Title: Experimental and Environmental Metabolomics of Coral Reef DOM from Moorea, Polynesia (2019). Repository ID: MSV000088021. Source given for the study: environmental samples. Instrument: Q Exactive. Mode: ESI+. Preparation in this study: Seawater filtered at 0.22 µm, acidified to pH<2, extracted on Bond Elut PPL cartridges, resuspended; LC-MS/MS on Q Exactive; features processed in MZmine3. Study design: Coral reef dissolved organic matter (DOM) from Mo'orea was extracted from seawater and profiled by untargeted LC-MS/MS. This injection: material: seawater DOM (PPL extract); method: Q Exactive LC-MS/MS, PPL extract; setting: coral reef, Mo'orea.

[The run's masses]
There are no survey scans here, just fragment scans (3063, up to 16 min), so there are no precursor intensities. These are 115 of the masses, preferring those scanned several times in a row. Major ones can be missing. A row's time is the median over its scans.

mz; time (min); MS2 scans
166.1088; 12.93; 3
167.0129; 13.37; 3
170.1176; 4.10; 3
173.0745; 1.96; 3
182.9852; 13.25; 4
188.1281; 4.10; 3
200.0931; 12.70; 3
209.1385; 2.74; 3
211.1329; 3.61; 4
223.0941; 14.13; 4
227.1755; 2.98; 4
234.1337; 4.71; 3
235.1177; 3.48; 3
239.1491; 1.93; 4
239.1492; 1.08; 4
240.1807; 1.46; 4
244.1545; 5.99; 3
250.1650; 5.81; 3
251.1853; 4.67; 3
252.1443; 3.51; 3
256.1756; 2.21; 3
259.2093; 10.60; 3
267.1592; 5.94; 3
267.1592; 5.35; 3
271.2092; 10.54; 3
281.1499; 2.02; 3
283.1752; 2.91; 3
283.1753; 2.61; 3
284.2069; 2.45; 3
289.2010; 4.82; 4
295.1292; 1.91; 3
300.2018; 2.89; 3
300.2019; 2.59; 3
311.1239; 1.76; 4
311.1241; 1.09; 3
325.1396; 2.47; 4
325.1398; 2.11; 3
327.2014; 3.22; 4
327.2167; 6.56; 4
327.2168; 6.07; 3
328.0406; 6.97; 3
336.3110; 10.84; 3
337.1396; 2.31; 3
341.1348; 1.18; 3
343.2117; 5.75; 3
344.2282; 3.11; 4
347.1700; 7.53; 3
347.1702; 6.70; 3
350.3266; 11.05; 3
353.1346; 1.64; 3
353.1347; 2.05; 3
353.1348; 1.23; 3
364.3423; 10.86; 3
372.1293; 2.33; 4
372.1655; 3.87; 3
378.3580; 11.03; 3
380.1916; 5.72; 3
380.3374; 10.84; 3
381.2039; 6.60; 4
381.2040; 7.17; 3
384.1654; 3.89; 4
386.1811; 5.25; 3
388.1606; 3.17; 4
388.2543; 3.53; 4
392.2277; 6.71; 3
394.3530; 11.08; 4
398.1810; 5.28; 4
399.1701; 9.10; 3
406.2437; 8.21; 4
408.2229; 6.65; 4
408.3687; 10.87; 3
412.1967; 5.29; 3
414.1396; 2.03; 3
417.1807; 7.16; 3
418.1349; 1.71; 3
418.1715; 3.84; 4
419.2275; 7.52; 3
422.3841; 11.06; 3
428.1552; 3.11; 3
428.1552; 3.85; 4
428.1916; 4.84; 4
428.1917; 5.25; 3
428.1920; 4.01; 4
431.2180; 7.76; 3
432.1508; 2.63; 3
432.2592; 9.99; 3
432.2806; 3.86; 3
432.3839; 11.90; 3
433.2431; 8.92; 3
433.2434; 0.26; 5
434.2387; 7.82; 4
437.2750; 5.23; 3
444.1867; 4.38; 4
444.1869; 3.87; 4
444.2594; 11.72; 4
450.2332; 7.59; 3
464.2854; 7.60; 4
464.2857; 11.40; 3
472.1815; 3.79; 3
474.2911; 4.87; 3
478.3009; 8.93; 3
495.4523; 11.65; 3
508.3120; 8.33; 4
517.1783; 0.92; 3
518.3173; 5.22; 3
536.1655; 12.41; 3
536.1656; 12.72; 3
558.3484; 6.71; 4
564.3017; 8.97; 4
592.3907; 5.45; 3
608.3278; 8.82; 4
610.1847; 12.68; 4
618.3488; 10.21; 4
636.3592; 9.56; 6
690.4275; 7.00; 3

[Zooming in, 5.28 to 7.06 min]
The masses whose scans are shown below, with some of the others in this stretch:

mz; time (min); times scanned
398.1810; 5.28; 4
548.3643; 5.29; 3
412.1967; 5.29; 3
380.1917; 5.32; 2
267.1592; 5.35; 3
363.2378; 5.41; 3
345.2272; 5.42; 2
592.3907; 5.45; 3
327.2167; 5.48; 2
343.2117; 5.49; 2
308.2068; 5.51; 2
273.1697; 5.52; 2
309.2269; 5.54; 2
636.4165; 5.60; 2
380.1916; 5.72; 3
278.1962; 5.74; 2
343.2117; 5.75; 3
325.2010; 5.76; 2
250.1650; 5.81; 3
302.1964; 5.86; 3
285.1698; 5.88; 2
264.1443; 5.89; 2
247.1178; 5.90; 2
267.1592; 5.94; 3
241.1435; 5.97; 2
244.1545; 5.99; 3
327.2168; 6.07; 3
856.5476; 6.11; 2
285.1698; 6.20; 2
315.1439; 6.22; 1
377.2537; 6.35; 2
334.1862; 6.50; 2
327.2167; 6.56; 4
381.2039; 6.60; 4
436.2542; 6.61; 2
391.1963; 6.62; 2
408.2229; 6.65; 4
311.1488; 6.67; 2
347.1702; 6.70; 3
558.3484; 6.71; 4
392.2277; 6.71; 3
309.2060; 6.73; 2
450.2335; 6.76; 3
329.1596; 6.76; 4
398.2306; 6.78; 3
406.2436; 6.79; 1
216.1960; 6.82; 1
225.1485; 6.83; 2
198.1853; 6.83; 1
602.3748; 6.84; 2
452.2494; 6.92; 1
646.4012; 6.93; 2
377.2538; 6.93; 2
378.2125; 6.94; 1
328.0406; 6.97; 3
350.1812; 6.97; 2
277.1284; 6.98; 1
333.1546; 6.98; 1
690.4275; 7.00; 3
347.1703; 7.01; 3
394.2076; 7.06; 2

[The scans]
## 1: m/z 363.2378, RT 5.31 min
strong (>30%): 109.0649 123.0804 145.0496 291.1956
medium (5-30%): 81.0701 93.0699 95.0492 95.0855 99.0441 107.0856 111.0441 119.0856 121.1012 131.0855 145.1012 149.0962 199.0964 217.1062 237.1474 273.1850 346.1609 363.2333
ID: C18H35O7+; most likely C18H34O7 as [M+H]+. No structure assigned. Estimated probability 0.80.
Peak formulas, by exact mass:
  291.1956: C18H27O3+
  273.1850: C18H25O2+
  217.1062: C10H17O5+ (loss of C8H18O2)
  199.0964: C10H15O4+
  149.0962: C10H13O+
  145.1012: C11H13+
  145.0496: C6H9O4+
  131.0855: C10H11+
  123.0804: C8H11O+
  121.1012: C9H13+
  119.0856: C9H11+
  111.0441: C6H7O2+
  109.0649: C7H9O+
  107.0856: C8H11+
  99.0441: C5H7O2+
  95.0855: C7H11+
  95.0492: C6H7O+
  93.0699: C7H9+
  81.0701: C6H9+

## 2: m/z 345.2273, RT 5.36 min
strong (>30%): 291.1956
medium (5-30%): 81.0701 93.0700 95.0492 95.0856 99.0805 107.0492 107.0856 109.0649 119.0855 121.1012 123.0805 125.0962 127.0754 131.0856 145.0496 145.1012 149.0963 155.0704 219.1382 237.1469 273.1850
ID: [M+H]+ of C18H32O6; a weak lead is delta14-9-PhytoF, CCC(O)C=CC(O)C1CC(O)C(CCCCCCCC(=O)O)O1 or something close to it. Estimated probability 0.51.
Possible structures for C18H32O6 [M+H]+ (probability):
  delta14-9-PhytoF, CCC(O)C=CC(O)C1CC(O)C(CCCCCCCC(=O)O)O1 0.08
  FA 18:2+4O, CCC(O)C1CC(O)C(C=CC(O)CCCCCCCC(=O)O)O1 0.05
  delta14-10-PhytoF, CCC(O)C=CC1OC(C(O)CCCCCCCC(=O)O)CC1O 0.04
  other 0.83
Peak formulas, by exact mass:
  291.1956: C18H27O3+ (loss of 3 H2O)
  273.1850: C18H25O2+
  155.0704: C8H11O3+ (loss of C10H22O3)
  149.0963: C10H13O+
  145.1012: C11H13+
  145.0496: C6H9O4+
  131.0856: C10H11+
  127.0754: C7H11O2+
  125.0962: C8H13O+
  123.0805: C8H11O+
  121.1012: C9H13+
  119.0855: C9H11+
  109.0649: C7H9O+
  107.0856: C8H11+
  107.0492: C7H7O+
  99.0805: C6H11O+
  95.0856: C7H11+
  95.0492: C6H7O+
  93.0700: C7H9+
  81.0701: C6H9+

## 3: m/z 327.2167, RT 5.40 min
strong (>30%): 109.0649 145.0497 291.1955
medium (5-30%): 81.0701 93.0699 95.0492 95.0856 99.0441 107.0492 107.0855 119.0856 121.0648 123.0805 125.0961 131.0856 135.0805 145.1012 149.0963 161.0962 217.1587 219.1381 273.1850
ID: C18H31O5+; most likely C18H30O5 as [M+H]+. No structure assigned. Estimated probability 0.82.
Peak formulas, by exact mass:
  291.1955: C18H27O3+ (loss of 2 H2O)
  273.1850: C18H25O2+ (loss of 3 H2O)
  217.1587: C15H21O+
  161.0962: C11H13O+
  149.0963: C10H13O+ (loss of C8H18O4)
  145.1012: C11H13+
  145.0497: C6H9O4+ (loss of C12H22O)
  135.0805: C9H11O+ (loss of C9H20O4)
  131.0856: C10H11+
  125.0961: C8H13O+
  123.0805: C8H11O+
  121.0648: C8H9O+
  119.0856: C9H11+
  109.0649: C7H9O+
  107.0855: C8H11+
  107.0492: C7H7O+
  99.0441: C5H7O2+
  95.0856: C7H11+
  95.0492: C6H7O+
  93.0699: C7H9+
  81.0701: C6H9+

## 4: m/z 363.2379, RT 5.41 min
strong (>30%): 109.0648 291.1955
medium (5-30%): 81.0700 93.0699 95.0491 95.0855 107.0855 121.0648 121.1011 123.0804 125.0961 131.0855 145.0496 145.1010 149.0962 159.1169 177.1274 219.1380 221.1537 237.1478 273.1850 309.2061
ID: C18H35O7+; most likely C18H34O7 as [M+H]+. No structure assigned. Estimated probability 0.83.
Peak formulas, by exact mass:
  309.2061: C18H29O4+ (loss of 3 H2O)
  291.1955: C18H27O3+
  273.1850: C18H25O2+
  177.1274: C12H17O+
  159.1169: C12H15+
  149.0962: C10H13O+
  145.1010: C11H13+
  145.0496: C6H9O4+
  131.0855: C10H11+
  125.0961: C8H13O+
  123.0804: C8H11O+
  121.1011: C9H13+
  121.0648: C8H9O+
  109.0648: C7H9O+
  107.0855: C8H11+
  95.0855: C7H11+
  95.0491: C6H7O+
  93.0699: C7H9+
  81.0700: C6H9+

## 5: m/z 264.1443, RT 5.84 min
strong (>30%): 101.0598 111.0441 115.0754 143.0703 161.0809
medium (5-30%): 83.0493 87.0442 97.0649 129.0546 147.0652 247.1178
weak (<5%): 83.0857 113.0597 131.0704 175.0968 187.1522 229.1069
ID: Ion formula C11H22NO6+; adduct and structure open. This scan alone may not settle the call. Estimated probability 0.98.
Peak formulas, by exact mass:
  247.1178: C11H19O6+ (loss of NH3)
  161.0809: C7H13O4+ (loss of C4H9NO2)
  147.0652: C6H11O4+ (loss of C5H11NO2)
  143.0703: C7H11O3+ (loss of C4H11NO3)
  115.0754: C6H11O2+ (loss of C5H11NO4)
  111.0441: C6H7O2+
  101.0598: C5H9O2+ (loss of C6H13NO4)
  97.0649: C6H9O+ (loss of C5H13NO5)
  87.0442: C4H7O2+ (loss of C7H15NO4)
  83.0493: C5H7O+ (loss of C6H15NO5)

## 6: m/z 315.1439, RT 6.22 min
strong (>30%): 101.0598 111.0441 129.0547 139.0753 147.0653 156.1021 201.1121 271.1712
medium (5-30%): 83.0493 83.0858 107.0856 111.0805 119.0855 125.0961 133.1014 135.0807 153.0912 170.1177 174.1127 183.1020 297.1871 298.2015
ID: Best ion formula, uncertain: C15H23O7+. Estimated probability 0.81.
Peak formulas, by exact mass:
  201.1121: C10H17O4+ (loss of C5H6O3)
  183.1020: C10H15O3+ (loss of C5H8O4)
  153.0912: C9H13O2+ (loss of C6H10O5)
  147.0653: C6H11O4+ (loss of C9H12O3)
  139.0753: C8H11O2+ (loss of C7H12O5)
  135.0807: C9H11O+ (loss of C6H12O6)
  133.1014: C10H13+ (loss of C5H10O7)
  125.0961: C8H13O+ (loss of C7H10O6)
  119.0855: C9H11+ (loss of C6H12O7)
  111.0805: C7H11O+
  111.0441: C6H7O2+
  107.0856: C8H11+
  101.0598: C5H9O2+
  83.0858: C6H11+
  83.0493: C5H7O+

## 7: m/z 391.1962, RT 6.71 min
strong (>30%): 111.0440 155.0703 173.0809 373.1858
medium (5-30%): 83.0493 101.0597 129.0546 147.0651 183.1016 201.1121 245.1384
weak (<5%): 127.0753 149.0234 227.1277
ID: C18H31O9+; most likely C18H30O9 as [M+H]+. No structure assigned. Estimated probability 1.00.
Peak formulas, by exact mass:
  373.1858: C18H29O8+ (loss of H2O)
  245.1384: C12H21O5+ (loss of C6H10O4)
  227.1277: C12H19O4+ (loss of C6H12O5)
  201.1121: C10H17O4+ (loss of C8H14O5)
  183.1016: C10H15O3+
  173.0809: C8H13O4+
  155.0703: C8H11O3+
  147.0651: C6H11O4+
  111.0440: C6H7O2+
  101.0597: C5H9O2+
  83.0493: C5H7O+

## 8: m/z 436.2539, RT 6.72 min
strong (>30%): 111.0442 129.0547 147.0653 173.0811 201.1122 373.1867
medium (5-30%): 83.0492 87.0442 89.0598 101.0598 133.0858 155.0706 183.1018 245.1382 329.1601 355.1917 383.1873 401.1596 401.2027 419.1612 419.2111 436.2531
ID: C20H38NO9+; most likely C20H34O9 as [M+NH4]+. No structure assigned. Estimated probability 0.96.
Peak formulas, by exact mass:
  436.2531: C20H38NO9+ (precursor)
  373.1867: C18H29O8+
  245.1382: C12H21O5+ (loss of C8H17NO4)
  201.1122: C10H17O4+
  183.1018: C10H15O3+
  173.0811: C8H13O4+
  155.0706: C8H11O3+
  147.0653: C6H11O4+
  133.0858: C6H13O3+
  111.0442: C6H7O2+
  101.0598: C5H9O2+
  89.0598: C4H9O2+
  87.0442: C4H7O2+
  83.0492: C5H7O+

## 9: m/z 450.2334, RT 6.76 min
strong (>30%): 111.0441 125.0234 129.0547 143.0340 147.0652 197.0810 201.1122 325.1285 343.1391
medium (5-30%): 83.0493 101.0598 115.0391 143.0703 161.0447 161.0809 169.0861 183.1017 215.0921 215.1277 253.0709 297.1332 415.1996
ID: C20H36NO10+; most likely C20H32O10 as [M+NH4]+. No structure assigned. Estimated probability 0.96.
Peak formulas, by exact mass:
  215.1277: C11H19O4+
  215.0921: C10H15O5+
  201.1122: C10H17O4+
  197.0810: C10H13O4+
  183.1017: C10H15O3+
  169.0861: C9H13O3+
  161.0809: C7H13O4+
  161.0447: C6H9O5+
  147.0652: C6H11O4+
  143.0703: C7H11O3+
  143.0340: C6H7O4+
  125.0234: C6H5O3+
  115.0391: C5H7O3+
  111.0441: C6H7O2+
  101.0598: C5H9O2+
  83.0493: C5H7O+

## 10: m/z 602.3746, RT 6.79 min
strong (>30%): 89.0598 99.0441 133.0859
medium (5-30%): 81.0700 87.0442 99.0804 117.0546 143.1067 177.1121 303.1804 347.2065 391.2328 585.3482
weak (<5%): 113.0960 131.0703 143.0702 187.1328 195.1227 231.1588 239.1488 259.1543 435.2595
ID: C27H56NO13+; most likely C27H52O13 as [M+NH4]+. No structure assigned. Estimated probability 1.00.
Peak formulas, by exact mass:
  585.3482: C27H53O13+ (loss of NH3)
  303.1804: C15H27O6+
  239.1488: C10H23O6+
  177.1121: C8H17O4+
  143.1067: C8H15O2+
  133.0859: C6H13O3+
  131.0703: C6H11O3+
  117.0546: C5H9O3+
  99.0804: C6H11O+
  99.0441: C5H7O2+
  89.0598: C4H9O2+
  87.0442: C4H7O2+
  81.0700: C6H9+

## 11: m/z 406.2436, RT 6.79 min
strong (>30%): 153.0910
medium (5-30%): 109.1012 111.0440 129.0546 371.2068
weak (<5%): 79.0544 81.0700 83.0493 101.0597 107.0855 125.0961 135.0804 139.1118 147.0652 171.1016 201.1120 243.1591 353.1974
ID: C19H36NO8+; most likely C19H32O8 as [M+NH4]+. No structure assigned. Estimated probability 0.99.
Peak formulas, by exact mass:
  371.2068: C19H31O7+ (loss of H2O + NH3)
  201.1120: C10H17O4+
  153.0910: C9H13O2+
  147.0652: C6H11O4+
  111.0440: C6H7O2+
  109.1012: C8H13+
  107.0855: C8H11+
  81.0700: C6H9+

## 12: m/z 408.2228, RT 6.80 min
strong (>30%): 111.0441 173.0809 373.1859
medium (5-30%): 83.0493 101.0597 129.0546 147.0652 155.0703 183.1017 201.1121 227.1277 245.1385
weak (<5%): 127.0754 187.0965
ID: Appears at about the same time as scan 7, and the two masses fit one molecule, C18H30O9, as [M+H]+ there and [M+NH4]+ here. The ion is then C18H34NO9+.
Possible structures for C18H30O9 [M+NH4]+ (probability):
  O=C(O)CCCCC(=O)OCCCCOC(=O)CCCCC(=O)OCCO (in silico) 0.13
  other 0.87
Peak formulas, by exact mass:
  373.1859: C18H29O8+ (loss of H2O + NH3)
  245.1385: C12H21O5+ (loss of C6H13NO4)
  227.1277: C12H19O4+ (loss of C6H15NO5)
  201.1121: C10H17O4+
  187.0965: C9H15O4+
  183.1017: C10H15O3+
  173.0809: C8H13O4+
  155.0703: C8H11O3+
  147.0652: C6H11O4+
  111.0441: C6H7O2+
  101.0597: C5H9O2+
  83.0493: C5H7O+

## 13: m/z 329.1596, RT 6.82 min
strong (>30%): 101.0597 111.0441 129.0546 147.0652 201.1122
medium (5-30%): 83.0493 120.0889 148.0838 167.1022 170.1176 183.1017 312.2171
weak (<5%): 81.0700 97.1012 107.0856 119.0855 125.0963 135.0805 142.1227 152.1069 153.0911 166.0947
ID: Ion formula C16H25O7+; adduct and structure open. Estimated probability 0.99.
Possible structures for C16H26O8 [M+H-H2O]+ (probability):
  6-[4-(5-carboxypentanoyloxy)butoxy]-6-oxohexanoic acid, O=C(O)CCCCC(=O)OCCCCOC(=O)CCCCC(=O)O 0.16
  6-[3-(5-carboxypentanoyloxy)butoxy]-6-oxohexanoic acid, CC(CCOC(=O)CCCCC(=O)O)OC(=O)CCCCC(=O)O 0.12
  CC(COC(=O)CCCCC(=O)O)COC(=O)CCCCC(=O)O 0.12
  other 0.60
Peak formulas, by exact mass:
  201.1122: C10H17O4+ (loss of C6H8O3)
  183.1017: C10H15O3+ (loss of C6H10O4)
  153.0911: C9H13O2+ (loss of C7H12O5)
  147.0652: C6H11O4+ (loss of C10H14O3)
  119.0855: C9H11+
  111.0441: C6H7O2+
  107.0856: C8H11+
  101.0597: C5H9O2+
  83.0493: C5H7O+

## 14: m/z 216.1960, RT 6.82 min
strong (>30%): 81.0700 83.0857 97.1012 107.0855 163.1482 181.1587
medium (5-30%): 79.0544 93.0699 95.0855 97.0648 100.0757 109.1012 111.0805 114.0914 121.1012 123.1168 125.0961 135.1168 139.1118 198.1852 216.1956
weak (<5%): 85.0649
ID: Ion formula C12H26NO2+; adduct and structure open. Estimated probability 1.00.
Peak formulas, by exact mass:
  216.1956: C12H26NO2+ (precursor)
  198.1852: C12H24NO+ (loss of H2O)
  181.1587: C12H21O+ (loss of H2O + NH3)
  163.1482: C12H19+ (loss of 2 H2O + NH3)
  139.1118: C9H15O+
  135.1168: C10H15+
  123.1168: C9H15+
  121.1012: C9H13+
  114.0914: C6H12NO+ (loss of C6H14O)
  111.0805: C7H11O+
  109.1012: C8H13+
  107.0855: C8H11+
  100.0757: C5H10NO+ (loss of C7H16O)
  97.1012: C7H13+ (loss of C5H13NO2)
  97.0648: C6H9O+
  95.0855: C7H11+
  93.0699: C7H9+
  85.0649: C5H9O+ (loss of C7H17NO)
  83.0857: C6H11+ (loss of C6H15NO2)
  81.0700: C6H9+
  79.0544: C6H7+

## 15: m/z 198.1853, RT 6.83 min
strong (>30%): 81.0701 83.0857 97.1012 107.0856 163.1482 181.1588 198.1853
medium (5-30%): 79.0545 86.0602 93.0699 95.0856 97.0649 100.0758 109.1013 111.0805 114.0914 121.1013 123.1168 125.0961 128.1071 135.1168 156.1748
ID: Ion formula C12H24NO+; adduct and structure open. Estimated probability 1.00.
Peak formulas, by exact mass:
  198.1853: C12H24NO+ (precursor)
  181.1588: C12H21O+ (loss of NH3)
  163.1482: C12H19+ (loss of H2O + NH3)
  156.1748: C10H22N+ (loss of C2H2O)
  135.1168: C10H15+
  128.1071: C7H14NO+ (loss of C5H10)
  125.0961: C8H13O+ (loss of C4H11N)
  123.1168: C9H15+ (loss of C3H9NO)
  121.1013: C9H13+
  114.0914: C6H12NO+ (loss of C6H12)
  111.0805: C7H11O+ (loss of C5H13N)
  109.1013: C8H13+ (loss of C4H11NO)
  107.0856: C8H11+
  100.0758: C5H10NO+ (loss of C7H14)
  97.1012: C7H13+ (loss of C5H11NO)
  97.0649: C6H9O+ (loss of C6H15N)
  95.0856: C7H11+ (loss of C5H13NO)
  93.0699: C7H9+
  86.0602: C4H8NO+ (loss of C8H16)
  83.0857: C6H11+ (loss of C6H13NO)
  81.0701: C6H9+ (loss of C6H15NO)
  79.0545: C6H7+

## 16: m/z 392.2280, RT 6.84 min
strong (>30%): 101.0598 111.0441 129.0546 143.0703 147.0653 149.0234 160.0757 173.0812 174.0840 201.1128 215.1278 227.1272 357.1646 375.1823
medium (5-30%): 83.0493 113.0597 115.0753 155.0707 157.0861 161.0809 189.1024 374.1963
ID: Ion formula C18H34NO8+; adduct and structure open. Estimated probability 0.99.
Peak formulas, by exact mass:
  227.1272: C12H19O4+ (loss of C6H15NO4)
  215.1278: C11H19O4+ (loss of C7H15NO4)
  201.1128: C10H17O4+ (loss of C8H17NO4)
  173.0812: C8H13O4+
  161.0809: C7H13O4+
  160.0757: C10H10NO+
  157.0861: C8H13O3+
  155.0707: C8H11O3+
  149.0234: C8H5O3+
  147.0653: C6H11O4+
  143.0703: C7H11O3+
  115.0753: C6H11O2+
  113.0597: C6H9O2+
  111.0441: C6H7O2+
  101.0598: C5H9O2+
  83.0493: C5H7O+

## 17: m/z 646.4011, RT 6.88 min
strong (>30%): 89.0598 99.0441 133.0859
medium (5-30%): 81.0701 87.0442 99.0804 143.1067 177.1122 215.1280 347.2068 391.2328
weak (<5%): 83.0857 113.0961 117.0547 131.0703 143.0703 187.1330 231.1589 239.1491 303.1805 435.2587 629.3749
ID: C29H60NO14+; most likely C29H56O14 as [M+NH4]+. No structure assigned. Estimated probability 0.99. Class: Carboxylic acids and derivatives.
Possible structures for C29H56O14 [M+NH4]+ (probability):
  C#CCOCCOCCOCCOCCOCCOCCOCCOCCOCCOCCOCCOCCOCCO 0.21
  other 0.79
Peak formulas, by exact mass:
  629.3749: C29H57O14+ (loss of NH3)
  347.2068: C17H31O7+
  215.1280: C11H19O4+
  177.1122: C8H17O4+
  143.1067: C8H15O2+
  133.0859: C6H13O3+
  131.0703: C6H11O3+
  117.0547: C5H9O3+
  99.0804: C6H11O+
  99.0441: C5H7O2+
  89.0598: C4H9O2+
  87.0442: C4H7O2+
  81.0701: C6H9+

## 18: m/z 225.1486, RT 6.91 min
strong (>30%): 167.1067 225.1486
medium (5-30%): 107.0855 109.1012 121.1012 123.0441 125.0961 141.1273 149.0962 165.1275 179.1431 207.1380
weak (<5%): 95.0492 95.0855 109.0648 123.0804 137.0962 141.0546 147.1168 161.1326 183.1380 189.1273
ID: C13H21O3+; most likely C13H20O3 as [M+H]+. No structure assigned. Estimated probability 0.89.
Possible structures for C13H20O3 [M+H]+ (probability):
  CC(=O)CC(=O)C12OC1(C)CCCC2(C)C (in silico) 0.07
  CC(=O)C=CC12OC1(C)CC(O)CC2(C)C 0.06
  other 0.87
Peak formulas, by exact mass:
  225.1486: C13H21O3+ (precursor)
  207.1380: C13H19O2+ (loss of H2O)
  189.1273: C13H17O+ (loss of 2 H2O)
  183.1380: C11H19O2+ (loss of C2H2O)
  179.1431: C12H19O+ (loss of CH2O2)
  167.1067: C10H15O2+ (loss of C3H6O)
  165.1275: C11H17O+ (loss of C2H4O2)
  161.1326: C12H17+ (loss of CH2O2 + H2O)
  149.0962: C10H13O+ (loss of C3H8O2)
  147.1168: C11H15+ (loss of C2H6O3)
  141.1273: C9H17O+ (loss of C4H4O2)
  141.0546: C7H9O3+ (loss of C6H12)
  137.0962: C9H13O+ (loss of C4H8O2)
  125.0961: C8H13O+ (loss of C5H8O2)
  123.0804: C8H11O+ (loss of C5H10O2)
  123.0441: C7H7O2+ (loss of C6H14O)
  121.1012: C9H13+ (loss of C4H8O3)
  109.1012: C8H13+ (loss of C5H8O3)
  109.0648: C7H9O+ (loss of C6H12O2)
  107.0855: C8H11+ (loss of C5H10O3)
  95.0855: C7H11+ (loss of C6H10O3)
  95.0492: C6H7O+ (loss of C7H14O2)

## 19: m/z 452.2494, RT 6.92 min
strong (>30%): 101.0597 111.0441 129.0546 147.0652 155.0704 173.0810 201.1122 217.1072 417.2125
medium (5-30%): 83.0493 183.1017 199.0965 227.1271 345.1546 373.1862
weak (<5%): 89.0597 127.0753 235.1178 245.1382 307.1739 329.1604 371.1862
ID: C20H38NO10+; most likely C20H34O10 as [M+NH4]+. No structure assigned. Estimated probability 0.99. Class: Carboxylic acids and derivatives.
Peak formulas, by exact mass:
  417.2125: C20H33O9+ (loss of H2O + NH3)
  373.1862: C18H29O8+
  227.1271: C12H19O4+
  217.1072: C10H17O5+
  201.1122: C10H17O4+
  199.0965: C10H15O4+
  183.1017: C10H15O3+
  173.0810: C8H13O4+
  155.0704: C8H11O3+
  147.0652: C6H11O4+
  111.0441: C6H7O2+
  101.0597: C5H9O2+
  83.0493: C5H7O+

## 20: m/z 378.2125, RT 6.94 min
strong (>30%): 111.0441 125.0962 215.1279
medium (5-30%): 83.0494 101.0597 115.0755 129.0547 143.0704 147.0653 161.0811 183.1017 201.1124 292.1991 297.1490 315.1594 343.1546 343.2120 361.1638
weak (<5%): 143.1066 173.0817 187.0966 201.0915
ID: C17H32NO8+; most likely C17H28O8 as [M+NH4]+. No structure assigned. Estimated probability 0.97. Class: Carboxylic acids and derivatives.
Peak formulas, by exact mass:
  215.1279: C11H19O4+ (loss of C6H13NO4)
  201.1124: C10H17O4+ (loss of C7H15NO4)
  201.0915: C13H13O2+
  187.0966: C9H15O4+ (loss of C8H17NO4)
  183.1017: C10H15O3+ (loss of C7H17NO5)
  173.0817: C8H13O4+
  161.0811: C7H13O4+
  147.0653: C6H11O4+
  143.0704: C7H11O3+
  125.0962: C8H13O+
  115.0755: C6H11O2+
  111.0441: C6H7O2+
  101.0597: C5H9O2+
  83.0494: C5H7O+

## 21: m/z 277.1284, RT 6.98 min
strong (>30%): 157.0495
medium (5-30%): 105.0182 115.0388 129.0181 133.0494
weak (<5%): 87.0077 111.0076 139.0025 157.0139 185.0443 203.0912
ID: Level 2: Triethyl citrate | C12H20O7 | [M+H]+ | C(C(=O)OCC)C(O)(CC(=O)OCC)C(=O)OCC.
Peak formulas, by exact mass:
  203.0912: C9H15O5+ (loss of C3H6O2)
  157.0495: C7H9O4+ (loss of C5H12O3)
  133.0494: C5H9O4+ (loss of C7H12O3)
  129.0181: C5H5O4+ (loss of C7H16O3)
  115.0388: C5H7O3+ (loss of C7H14O4)
  111.0076: C5H3O3+
  105.0182: C3H5O4+ (loss of C9H16O3)
  87.0077: C3H3O3+ (loss of C9H18O4)

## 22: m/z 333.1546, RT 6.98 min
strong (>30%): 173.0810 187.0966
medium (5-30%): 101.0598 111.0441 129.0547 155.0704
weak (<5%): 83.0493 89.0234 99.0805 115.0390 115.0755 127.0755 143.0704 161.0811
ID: C15H25O8+; most likely C15H24O8 as [M+H]+. No structure assigned. Estimated probability 0.98. Class: Carboxylic acids and derivatives.
Peak formulas, by exact mass:
  187.0966: C9H15O4+ (loss of C6H10O4)
  173.0810: C8H13O4+ (loss of C7H12O4)
  155.0704: C8H11O3+ (loss of C7H14O5)
  111.0441: C6H7O2+
  101.0598: C5H9O2+
  83.0493: C5H7O+

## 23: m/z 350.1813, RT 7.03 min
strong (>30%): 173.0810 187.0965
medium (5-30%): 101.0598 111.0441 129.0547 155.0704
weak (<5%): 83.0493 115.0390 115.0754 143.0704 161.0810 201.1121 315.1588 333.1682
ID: Appears at about the same time as scan 22, and together they fit one molecule, C15H24O8, as [M+H]+ there and [M+NH4]+ here. The ion is then C15H28NO8+.
Peak formulas, by exact mass:
  187.0965: C9H15O4+ (loss of C6H13NO4)
  173.0810: C8H13O4+ (loss of C7H15NO4)
  155.0704: C8H11O3+ (loss of C7H17NO5)
  115.0390: C5H7O3+
  111.0441: C6H7O2+
  101.0598: C5H9O2+

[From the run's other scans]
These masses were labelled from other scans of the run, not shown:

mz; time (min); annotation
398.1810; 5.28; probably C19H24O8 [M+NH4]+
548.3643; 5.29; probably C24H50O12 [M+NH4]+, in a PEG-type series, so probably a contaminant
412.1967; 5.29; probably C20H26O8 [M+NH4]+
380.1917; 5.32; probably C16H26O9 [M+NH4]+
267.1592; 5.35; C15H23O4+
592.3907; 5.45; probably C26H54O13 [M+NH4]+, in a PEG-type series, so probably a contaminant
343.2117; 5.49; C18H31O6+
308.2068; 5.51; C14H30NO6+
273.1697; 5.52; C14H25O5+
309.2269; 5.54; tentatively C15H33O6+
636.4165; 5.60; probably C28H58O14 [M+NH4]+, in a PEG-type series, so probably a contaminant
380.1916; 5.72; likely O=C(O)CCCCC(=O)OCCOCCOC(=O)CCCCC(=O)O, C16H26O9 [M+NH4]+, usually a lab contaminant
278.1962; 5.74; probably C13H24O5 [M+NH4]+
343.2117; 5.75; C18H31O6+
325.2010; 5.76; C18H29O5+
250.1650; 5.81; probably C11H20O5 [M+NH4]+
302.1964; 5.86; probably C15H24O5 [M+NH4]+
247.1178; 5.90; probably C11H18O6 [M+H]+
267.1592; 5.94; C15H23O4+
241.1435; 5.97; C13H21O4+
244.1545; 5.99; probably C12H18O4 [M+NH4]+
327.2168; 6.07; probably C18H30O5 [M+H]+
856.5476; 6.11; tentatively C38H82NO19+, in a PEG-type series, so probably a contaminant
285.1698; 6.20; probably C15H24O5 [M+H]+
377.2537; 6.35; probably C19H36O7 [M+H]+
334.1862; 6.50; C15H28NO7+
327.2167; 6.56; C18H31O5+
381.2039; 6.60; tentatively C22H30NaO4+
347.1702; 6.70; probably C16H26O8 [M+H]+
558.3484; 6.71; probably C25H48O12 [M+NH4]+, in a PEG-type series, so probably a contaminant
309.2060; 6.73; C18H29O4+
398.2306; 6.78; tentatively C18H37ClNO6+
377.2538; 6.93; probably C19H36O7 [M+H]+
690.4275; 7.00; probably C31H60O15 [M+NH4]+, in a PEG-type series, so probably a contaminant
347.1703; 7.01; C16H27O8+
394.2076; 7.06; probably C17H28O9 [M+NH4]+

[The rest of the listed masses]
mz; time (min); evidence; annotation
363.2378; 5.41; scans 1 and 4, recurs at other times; probably C18H34O7 [M+H]+ (perhaps background, or a peak's tail)
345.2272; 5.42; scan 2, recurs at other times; tentatively delta14-9-PhytoF or an isomer, C18H32O6 [M+H]+ (perhaps background, or a peak's tail)
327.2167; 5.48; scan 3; probably C18H30O5 [M+H]+
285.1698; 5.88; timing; probably [M+H]+ of the molecule that gives 302.1964 (C15H24O5)
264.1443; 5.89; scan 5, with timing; probably [M+NH4]+ of the molecule that gives 247.1178 (C11H18O6)
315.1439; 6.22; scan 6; tentatively C15H23O7+
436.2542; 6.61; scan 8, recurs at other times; probably C20H34O9 [M+NH4]+ (perhaps background, or a peak's tail)
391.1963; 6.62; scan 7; probably C18H30O9 [M+H]+
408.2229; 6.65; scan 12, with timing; probably [M+NH4]+ of the molecule that gives 391.1963 (C18H30O9)
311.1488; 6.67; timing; probably [M+H-2H2O]+ of the molecule that gives 347.1702 (C16H26O8)
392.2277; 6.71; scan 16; C18H34NO8+
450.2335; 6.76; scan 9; probably C20H32O10 [M+NH4]+
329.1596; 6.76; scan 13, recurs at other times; C16H25O7+ (perhaps background, or a peak's tail)
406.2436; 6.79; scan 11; probably C19H32O8 [M+NH4]+
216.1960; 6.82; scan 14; C12H26NO2+
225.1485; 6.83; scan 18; probably C13H20O3 [M+H]+
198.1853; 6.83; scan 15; C12H24NO+
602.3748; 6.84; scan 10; probably C27H52O13 [M+NH4]+, in a PEG-type series, so probably a contaminant
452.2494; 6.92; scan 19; probably C20H34O10 [M+NH4]+
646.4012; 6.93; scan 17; probably C29H56O14 [M+NH4]+, in a PEG-type series, so probably a contaminant
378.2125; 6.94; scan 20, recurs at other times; probably C17H28O8 [M+NH4]+ (perhaps background, or a peak's tail)
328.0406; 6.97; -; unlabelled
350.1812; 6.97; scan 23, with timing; probably [M+NH4]+ of the molecule that gives 333.1546 (C15H24O8)
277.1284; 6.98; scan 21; putatively Triethyl citrate, C12H20O7 [M+H]+, usually a lab contaminant
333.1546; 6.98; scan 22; probably C15H24O8 [M+H]+

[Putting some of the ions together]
- At 5.86 min, 2 masses probably come from one molecule, C15H24O5: 302.1964 [M+NH4]+ and 285.1698 [M+H]+.
- At 5.90 min, 2 masses probably come from one molecule, C11H18O6: 247.1178 [M+H]+ and 264.1443 [M+NH4]+.
- At 6.62 min, 2 masses probably come from one molecule, C18H30O9: 391.1963 [M+H]+ and 408.2229 [M+NH4]+.
- At 6.70 min, 2 masses probably come from one molecule, C16H26O8: 347.1702 [M+H]+ and 311.1488 [M+H-2H2O]+.
- At 6.98 min, 2 masses probably come from one molecule, C15H24O8: 333.1546 [M+H]+ and 350.1812 [M+NH4]+.